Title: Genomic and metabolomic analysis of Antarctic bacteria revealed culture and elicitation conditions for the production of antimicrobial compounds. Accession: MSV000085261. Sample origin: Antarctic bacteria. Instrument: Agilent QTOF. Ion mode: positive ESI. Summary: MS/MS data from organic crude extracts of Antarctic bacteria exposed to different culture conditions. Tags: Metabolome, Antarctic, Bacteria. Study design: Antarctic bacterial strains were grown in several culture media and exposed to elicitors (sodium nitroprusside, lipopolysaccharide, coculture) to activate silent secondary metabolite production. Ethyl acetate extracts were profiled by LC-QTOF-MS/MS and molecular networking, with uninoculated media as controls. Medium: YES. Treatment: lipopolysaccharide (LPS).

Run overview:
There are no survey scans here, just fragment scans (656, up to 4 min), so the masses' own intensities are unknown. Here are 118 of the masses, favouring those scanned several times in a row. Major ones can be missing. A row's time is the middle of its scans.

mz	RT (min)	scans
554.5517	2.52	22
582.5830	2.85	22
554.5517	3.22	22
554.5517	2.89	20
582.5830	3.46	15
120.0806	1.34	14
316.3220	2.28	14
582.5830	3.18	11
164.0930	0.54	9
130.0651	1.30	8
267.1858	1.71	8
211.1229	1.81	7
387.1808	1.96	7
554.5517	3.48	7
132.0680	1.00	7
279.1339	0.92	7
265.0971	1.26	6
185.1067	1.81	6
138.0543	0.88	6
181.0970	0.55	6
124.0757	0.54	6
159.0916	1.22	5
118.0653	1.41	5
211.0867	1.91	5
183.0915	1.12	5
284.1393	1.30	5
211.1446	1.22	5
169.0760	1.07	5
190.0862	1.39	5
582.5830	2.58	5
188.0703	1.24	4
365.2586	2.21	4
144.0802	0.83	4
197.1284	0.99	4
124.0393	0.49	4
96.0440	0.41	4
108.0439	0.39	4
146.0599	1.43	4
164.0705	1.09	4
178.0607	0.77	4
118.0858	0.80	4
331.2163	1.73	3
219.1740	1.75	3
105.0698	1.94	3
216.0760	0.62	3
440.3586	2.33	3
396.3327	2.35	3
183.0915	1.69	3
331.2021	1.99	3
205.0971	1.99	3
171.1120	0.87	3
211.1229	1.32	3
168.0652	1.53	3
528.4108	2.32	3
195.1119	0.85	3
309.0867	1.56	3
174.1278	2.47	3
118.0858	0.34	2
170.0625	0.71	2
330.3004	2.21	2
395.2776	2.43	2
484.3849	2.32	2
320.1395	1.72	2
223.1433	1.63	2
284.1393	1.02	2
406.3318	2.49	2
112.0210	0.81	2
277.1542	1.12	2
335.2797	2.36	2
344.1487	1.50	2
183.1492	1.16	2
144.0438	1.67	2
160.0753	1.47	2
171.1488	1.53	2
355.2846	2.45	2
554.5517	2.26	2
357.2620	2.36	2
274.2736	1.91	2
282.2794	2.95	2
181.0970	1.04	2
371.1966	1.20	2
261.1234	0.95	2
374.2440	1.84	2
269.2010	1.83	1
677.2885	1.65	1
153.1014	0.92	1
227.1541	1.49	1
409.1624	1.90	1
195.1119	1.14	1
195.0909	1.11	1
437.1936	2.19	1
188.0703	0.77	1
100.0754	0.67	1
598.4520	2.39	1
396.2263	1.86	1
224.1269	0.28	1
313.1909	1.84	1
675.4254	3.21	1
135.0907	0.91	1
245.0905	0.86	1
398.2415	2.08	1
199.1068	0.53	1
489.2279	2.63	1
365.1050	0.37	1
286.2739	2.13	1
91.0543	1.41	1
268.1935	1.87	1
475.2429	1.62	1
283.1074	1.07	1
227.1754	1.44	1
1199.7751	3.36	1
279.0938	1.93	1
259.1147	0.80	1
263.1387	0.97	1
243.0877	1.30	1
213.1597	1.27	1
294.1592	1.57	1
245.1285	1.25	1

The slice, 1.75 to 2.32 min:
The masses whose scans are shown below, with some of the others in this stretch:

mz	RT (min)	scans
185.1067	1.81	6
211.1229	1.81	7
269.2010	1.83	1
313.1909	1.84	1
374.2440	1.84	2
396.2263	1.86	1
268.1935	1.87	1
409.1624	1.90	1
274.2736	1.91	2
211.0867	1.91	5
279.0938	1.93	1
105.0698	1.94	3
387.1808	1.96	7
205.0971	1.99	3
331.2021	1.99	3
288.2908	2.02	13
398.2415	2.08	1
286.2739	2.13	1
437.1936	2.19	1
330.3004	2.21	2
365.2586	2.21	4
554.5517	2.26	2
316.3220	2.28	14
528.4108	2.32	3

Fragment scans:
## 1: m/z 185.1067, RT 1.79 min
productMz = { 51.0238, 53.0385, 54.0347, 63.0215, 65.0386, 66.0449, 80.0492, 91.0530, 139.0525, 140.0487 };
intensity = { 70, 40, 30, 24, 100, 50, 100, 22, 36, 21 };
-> Ion C12H13N2+, likely [M+H]+ of C12H12N2; structure open. Confidence 0.97.
Annotated peaks: m/z 140.0487 C10H6N+ loss of C2H7N; m/z 139.0525 C11H7+ loss of CH6N2; m/z 91.0530 C7H7+ loss of C5H6N2; m/z 80.0492 C5H6N+; m/z 65.0386 C5H5+; m/z 63.0215 C5H3+; m/z 54.0347 C3H4N+; m/z 53.0385 C4H5+; m/z 51.0238 C4H3+

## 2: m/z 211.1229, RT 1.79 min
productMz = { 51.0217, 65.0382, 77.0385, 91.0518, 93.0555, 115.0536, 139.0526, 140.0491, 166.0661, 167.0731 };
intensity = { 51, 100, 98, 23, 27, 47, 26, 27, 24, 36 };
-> Ion C14H15N2+, likely [M+H]+ of C14H14N2; structure open. Confidence 0.87.
Structure candidates for C14H14N2 [M+H]+, most likely first: N,N-diphenylaziridin-1-amine, c1ccc(N(c2ccccc2)N2CC2)cc1 (7%); 2-ethenyl-1,1-diphenylhydrazine, C=CNN(c1ccccc1)c1ccccc1 (5%); something else (88%)
Annotated peaks: m/z 166.0661 C12H8N+ loss of C2H7N; m/z 140.0491 C10H6N+ loss of C4H9N; m/z 139.0526 C11H7+ loss of C3H8N2; m/z 115.0536 C9H7+ loss of C5H8N2; m/z 77.0385 C6H5+; m/z 65.0382 C5H5+; m/z 51.0217 C4H3+

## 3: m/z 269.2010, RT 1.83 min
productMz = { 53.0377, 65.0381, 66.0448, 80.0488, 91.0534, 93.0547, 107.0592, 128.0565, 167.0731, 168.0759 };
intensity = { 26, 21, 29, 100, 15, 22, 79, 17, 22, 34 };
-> Likely 6PPD, CC(C)CC(C)Nc1ccc(Nc2ccccc2)cc1 (C18H24N2, [M+H]+). Confidence 0.86.
Structure candidates for C18H24N2 [M+H]+, most likely first: 6PPD, CC(C)CC(C)Nc1ccc(Nc2ccccc2)cc1 (86%); 4-N-hexan-2-yl-1-N-phenylbenzene-1,4-diamine, CCCCC(C)Nc1ccc(Nc2ccccc2)cc1 (4%); something else (10%)
Annotated peaks: m/z 107.0592 C6H7N2+; m/z 91.0534 C7H7+; m/z 80.0488 C5H6N+; m/z 65.0381 C5H5+; m/z 53.0377 C4H5+

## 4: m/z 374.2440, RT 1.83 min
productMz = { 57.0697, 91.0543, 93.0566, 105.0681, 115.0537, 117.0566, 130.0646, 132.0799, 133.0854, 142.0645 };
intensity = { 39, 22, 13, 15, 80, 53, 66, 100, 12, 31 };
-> Fragments with one fitting formula: 91.0543 C7H7+, 57.0697 C4H9+.

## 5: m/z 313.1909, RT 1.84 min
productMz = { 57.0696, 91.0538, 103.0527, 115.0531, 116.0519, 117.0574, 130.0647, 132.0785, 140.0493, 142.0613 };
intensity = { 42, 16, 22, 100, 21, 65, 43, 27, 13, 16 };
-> Ion formula probably C19H25N2O2+. Confidence 0.86.
Annotated peaks: m/z 140.0493 C10H6N+; m/z 130.0647 C9H8N+; m/z 115.0531 C9H7+; m/z 103.0527 C8H7+; m/z 91.0538 C7H7+; m/z 57.0696 C4H9+

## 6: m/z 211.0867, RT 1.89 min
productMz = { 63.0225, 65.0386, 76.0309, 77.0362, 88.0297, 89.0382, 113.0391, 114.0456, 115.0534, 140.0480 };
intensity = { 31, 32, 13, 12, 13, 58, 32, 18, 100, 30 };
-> Ion C13H11N2O+, likely [M+H]+ of C13H10N2O; structure open. Confidence 0.86.
Annotated peaks: m/z 140.0480 C10H6N+ loss of C3H5NO; m/z 115.0534 C9H7+ loss of C4H4N2O; m/z 113.0391 C9H5+ loss of C4H6N2O; m/z 89.0382 C7H5+; m/z 65.0386 C5H5+; m/z 63.0225 C5H3+

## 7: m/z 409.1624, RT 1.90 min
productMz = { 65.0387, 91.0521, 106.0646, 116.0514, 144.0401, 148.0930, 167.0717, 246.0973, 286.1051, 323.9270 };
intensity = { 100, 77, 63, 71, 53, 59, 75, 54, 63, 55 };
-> Fragments with one fitting formula: 65.0387 C5H5+.

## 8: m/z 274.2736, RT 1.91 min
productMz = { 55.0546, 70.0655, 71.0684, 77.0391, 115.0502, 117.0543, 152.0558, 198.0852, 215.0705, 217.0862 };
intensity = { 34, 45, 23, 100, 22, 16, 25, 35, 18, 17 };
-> Ion formula probably C16H36NO2+. Much of the strong signal is not assigned to this ion.

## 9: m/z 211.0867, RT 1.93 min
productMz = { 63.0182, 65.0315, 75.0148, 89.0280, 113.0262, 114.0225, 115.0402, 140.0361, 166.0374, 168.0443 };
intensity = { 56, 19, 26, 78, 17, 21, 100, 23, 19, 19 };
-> Ion formula probably C13H11N2O+. This scan alone may not settle the call. Much of the strong signal is not assigned to this ion.

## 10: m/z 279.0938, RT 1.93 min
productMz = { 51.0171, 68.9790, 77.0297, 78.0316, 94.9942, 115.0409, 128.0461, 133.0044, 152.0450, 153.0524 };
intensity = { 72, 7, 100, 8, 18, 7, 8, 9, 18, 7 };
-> Ion formula probably C18H16OP+. This scan alone may not settle the call. Much of the strong signal is not assigned to this ion.

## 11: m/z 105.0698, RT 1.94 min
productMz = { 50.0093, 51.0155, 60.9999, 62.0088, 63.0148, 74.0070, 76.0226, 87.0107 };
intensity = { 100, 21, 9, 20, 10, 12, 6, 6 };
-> Ion formula C8H9+; adduct and structure open. Much of the strong signal is not assigned to this ion.

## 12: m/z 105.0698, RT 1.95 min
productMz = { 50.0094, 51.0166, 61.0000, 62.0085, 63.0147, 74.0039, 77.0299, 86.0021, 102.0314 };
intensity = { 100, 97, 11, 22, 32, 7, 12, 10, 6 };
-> Ion formula C8H9+; adduct and structure open. Much of the strong signal is not assigned to this ion.

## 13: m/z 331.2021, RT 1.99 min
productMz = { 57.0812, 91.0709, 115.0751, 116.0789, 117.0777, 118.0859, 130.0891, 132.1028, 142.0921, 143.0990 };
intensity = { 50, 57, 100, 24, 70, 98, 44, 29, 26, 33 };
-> Fragments with one fitting formula: 132.1028 C6H14NO2+, 118.0859 C5H12NO2+.

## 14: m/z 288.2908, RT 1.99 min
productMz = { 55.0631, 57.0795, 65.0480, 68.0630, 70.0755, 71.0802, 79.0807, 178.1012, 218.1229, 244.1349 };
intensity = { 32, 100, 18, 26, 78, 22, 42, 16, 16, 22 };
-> Ion formula probably C17H38NO2+. This scan alone may not settle the call. Much of the strong signal is not assigned to this ion.

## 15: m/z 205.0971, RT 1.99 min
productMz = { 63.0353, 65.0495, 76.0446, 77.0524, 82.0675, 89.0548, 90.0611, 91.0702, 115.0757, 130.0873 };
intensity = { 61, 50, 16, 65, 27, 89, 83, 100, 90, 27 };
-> Fragments with one fitting formula: 130.0873 C6H12NO2+.

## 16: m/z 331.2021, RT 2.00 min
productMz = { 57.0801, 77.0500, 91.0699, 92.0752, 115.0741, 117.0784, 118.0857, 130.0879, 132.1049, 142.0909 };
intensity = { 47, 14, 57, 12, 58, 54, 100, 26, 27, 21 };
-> Fragments with one fitting formula: 118.0857 C5H12NO2+.

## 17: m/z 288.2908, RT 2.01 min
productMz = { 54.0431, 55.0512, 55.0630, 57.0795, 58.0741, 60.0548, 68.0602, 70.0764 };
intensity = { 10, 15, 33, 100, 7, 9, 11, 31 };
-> Ion formula probably C17H38NO2+. This scan alone may not settle the call. Much of the strong signal is not assigned to this ion.

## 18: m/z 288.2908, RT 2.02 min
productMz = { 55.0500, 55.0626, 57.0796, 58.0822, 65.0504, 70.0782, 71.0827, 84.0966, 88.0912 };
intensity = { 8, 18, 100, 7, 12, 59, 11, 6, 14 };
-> Ion formula probably C17H38NO2+. This scan alone may not settle the call. Much of the strong signal is not assigned to this ion.

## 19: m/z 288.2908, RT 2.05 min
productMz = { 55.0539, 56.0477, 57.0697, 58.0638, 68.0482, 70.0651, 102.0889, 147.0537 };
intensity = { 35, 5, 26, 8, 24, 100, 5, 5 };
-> Ion formula probably C17H38NO2+. Confidence 0.71.
Structure candidates for C17H34O2 [M+NH4]+, most likely first: Isopropyl myristate, CCCCCCCCCCCCCC(=O)OC(C)C (14%); Ethyl pentadecanoate, CCCCCCCCCCCCCCC(=O)OCC (3%); something else (83%)
Annotated peaks: m/z 70.0651 C4H8N+; m/z 68.0482 C4H6N+; m/z 58.0638 C3H8N+; m/z 57.0697 C4H9+; m/z 56.0477 C3H6N+; m/z 55.0539 C4H7+

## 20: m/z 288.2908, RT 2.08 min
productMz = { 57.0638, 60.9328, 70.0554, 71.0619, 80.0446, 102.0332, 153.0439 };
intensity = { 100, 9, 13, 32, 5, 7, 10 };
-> Ion formula probably C17H38NO2+. This scan alone may not settle the call. Much of the strong signal is not assigned to this ion.

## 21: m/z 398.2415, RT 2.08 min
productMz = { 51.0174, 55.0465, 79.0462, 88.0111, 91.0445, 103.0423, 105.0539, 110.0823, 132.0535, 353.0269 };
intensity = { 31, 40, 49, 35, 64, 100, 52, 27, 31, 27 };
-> Ion formula probably C21H33N3NaO3+. Another ion of the same compound would help confirm this. Much of the strong signal is not assigned to this ion.

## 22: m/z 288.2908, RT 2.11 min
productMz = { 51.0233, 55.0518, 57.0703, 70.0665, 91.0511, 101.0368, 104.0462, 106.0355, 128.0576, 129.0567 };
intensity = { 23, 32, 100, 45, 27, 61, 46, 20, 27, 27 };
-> Ion formula C17H38NO2+; adduct and structure open. This scan alone may not settle the call. Much of the strong signal is not assigned to this ion.

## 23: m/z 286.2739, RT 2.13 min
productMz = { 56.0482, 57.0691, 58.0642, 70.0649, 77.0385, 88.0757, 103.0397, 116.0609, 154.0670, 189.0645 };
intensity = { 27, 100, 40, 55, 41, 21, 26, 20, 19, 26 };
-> Ion C17H36NO2+, likely [M+H]+ of C17H35NO2; structure open. Confidence 0.71.
Structure candidates for C17H35NO2 [M+H]+, most likely first: 8-[heptyl(2-hydroxyethyl)amino]octanal, CCCCCCCN(CCO)CCCCCCCC=O (13%); something else (87%)
Annotated peaks: m/z 88.0757 C4H10NO+; m/z 77.0385 C6H5+; m/z 70.0649 C4H8N+; m/z 58.0642 C3H8N+; m/z 57.0691 C4H9+; m/z 56.0482 C3H6N+

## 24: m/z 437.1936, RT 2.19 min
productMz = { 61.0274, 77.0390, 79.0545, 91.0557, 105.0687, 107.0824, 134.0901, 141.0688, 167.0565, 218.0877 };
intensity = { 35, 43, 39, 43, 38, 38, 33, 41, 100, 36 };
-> Ion formula probably C24H30NaO6+. This scan alone may not settle the call.

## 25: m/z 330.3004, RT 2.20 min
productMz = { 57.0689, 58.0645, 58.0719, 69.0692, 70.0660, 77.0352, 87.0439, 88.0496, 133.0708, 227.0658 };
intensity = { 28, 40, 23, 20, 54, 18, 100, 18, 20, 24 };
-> Ion formula probably C19H40NO3+. Confidence 0.60.
Annotated peaks: m/z 87.0439 C4H7O2+; m/z 70.0660 C4H8N+; m/z 69.0692 C5H9+; m/z 58.0645 C3H8N+; m/z 57.0689 C4H9+

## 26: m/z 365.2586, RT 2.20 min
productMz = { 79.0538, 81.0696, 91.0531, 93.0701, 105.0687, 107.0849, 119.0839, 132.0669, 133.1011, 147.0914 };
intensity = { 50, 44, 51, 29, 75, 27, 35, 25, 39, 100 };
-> Fragments with one fitting formula: 133.1011 C10H13+, 93.0701 C7H9+. Tentative formulas, best first: C24H33N2O+, score 0.43.

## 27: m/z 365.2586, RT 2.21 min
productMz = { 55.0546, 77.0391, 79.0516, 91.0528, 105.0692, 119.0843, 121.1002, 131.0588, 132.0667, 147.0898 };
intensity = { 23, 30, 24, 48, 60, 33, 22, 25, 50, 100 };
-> Fragments with one fitting formula: 77.0391 C6H5+, 55.0546 C4H7+.

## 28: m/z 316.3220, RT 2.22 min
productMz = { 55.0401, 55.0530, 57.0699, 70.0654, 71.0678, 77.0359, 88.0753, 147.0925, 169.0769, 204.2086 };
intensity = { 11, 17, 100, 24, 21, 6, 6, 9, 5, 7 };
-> Ion formula C19H42NO2+; adduct and structure open. Confidence 0.98.
Annotated peaks: m/z 57.0699 C4H9+; m/z 55.0530 C4H7+

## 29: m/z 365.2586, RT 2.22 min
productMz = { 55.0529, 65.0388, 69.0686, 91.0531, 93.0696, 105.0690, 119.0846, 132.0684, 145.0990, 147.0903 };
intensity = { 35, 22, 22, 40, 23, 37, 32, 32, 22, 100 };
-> Fragments with one fitting formula: 69.0686 C5H9+, 65.0388 C5H5+, 55.0529 C4H7+.

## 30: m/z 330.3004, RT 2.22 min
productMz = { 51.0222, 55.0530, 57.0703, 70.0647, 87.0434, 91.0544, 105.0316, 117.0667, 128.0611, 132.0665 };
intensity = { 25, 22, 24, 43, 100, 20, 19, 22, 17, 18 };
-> Ion formula probably C19H40NO3+. This scan alone may not settle the call. Confidence 0.88.
Annotated peaks: m/z 132.0665 C5H10NO3+; m/z 91.0544 C7H7+; m/z 87.0434 C4H7O2+; m/z 70.0647 C4H8N+; m/z 57.0703 C4H9+; m/z 55.0530 C4H7+; m/z 51.0222 C4H3+

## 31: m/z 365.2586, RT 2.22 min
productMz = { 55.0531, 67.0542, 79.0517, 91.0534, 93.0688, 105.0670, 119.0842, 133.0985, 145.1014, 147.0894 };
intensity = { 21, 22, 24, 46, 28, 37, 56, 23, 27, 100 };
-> Fragments with one fitting formula: 145.1014 C11H13+, 67.0542 C5H7+, 55.0531 C4H7+.

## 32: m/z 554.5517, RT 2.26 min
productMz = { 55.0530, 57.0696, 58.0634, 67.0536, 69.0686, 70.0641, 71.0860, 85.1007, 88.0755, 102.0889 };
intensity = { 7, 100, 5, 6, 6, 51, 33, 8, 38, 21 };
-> Ion formula probably C35H72NO3+. Confidence 0.88.
Annotated peaks: m/z 85.1007 C6H13+; m/z 71.0860 C5H11+; m/z 69.0686 C5H9+; m/z 67.0536 C5H7+; m/z 57.0696 C4H9+; m/z 55.0530 C4H7+

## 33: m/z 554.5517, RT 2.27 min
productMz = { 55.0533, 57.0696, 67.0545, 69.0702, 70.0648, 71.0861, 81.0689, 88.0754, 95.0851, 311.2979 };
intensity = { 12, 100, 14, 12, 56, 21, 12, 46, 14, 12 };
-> Ion formula probably C35H72NO3+. Confidence 0.88.
Annotated peaks: m/z 95.0851 C7H11+; m/z 81.0689 C6H9+; m/z 71.0861 C5H11+; m/z 69.0702 C5H9+; m/z 67.0545 C5H7+; m/z 57.0696 C4H9+; m/z 55.0533 C4H7+

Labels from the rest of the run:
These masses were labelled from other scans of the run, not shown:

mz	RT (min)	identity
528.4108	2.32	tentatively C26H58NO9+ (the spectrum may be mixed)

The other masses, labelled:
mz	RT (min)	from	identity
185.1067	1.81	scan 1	probably C12H12N2 [M+H]+
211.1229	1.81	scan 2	probably C14H14N2 [M+H]+
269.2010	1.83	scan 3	likely 6PPD, C18H24N2 [M+H]+, usually a lab contaminant
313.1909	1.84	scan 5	tentatively C19H25N2O2+
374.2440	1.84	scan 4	not assigned
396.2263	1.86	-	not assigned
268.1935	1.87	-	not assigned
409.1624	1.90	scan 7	not assigned
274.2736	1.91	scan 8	tentatively C16H36NO2+ (the spectrum may be mixed)
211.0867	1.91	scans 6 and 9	probably C13H10N2O [M+H]+
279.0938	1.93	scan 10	tentatively C18H16OP+ (the spectrum may be mixed)
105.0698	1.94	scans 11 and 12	probably C8H9+ (the spectrum may be mixed)
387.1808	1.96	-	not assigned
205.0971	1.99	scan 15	not assigned
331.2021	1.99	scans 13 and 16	not assigned
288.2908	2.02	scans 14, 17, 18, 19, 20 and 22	tentatively C17H38NO2+ (the spectrum may be mixed)
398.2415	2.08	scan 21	tentatively C21H33N3NaO3+ (the spectrum may be mixed)
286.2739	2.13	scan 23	probably C17H35NO2 [M+H]+
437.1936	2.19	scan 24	tentatively C24H30NaO6+
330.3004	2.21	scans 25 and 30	tentatively C19H40NO3+
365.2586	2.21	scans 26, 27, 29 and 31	not assigned
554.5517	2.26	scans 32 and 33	tentatively C35H72NO3+
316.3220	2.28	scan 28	C19H42NO2+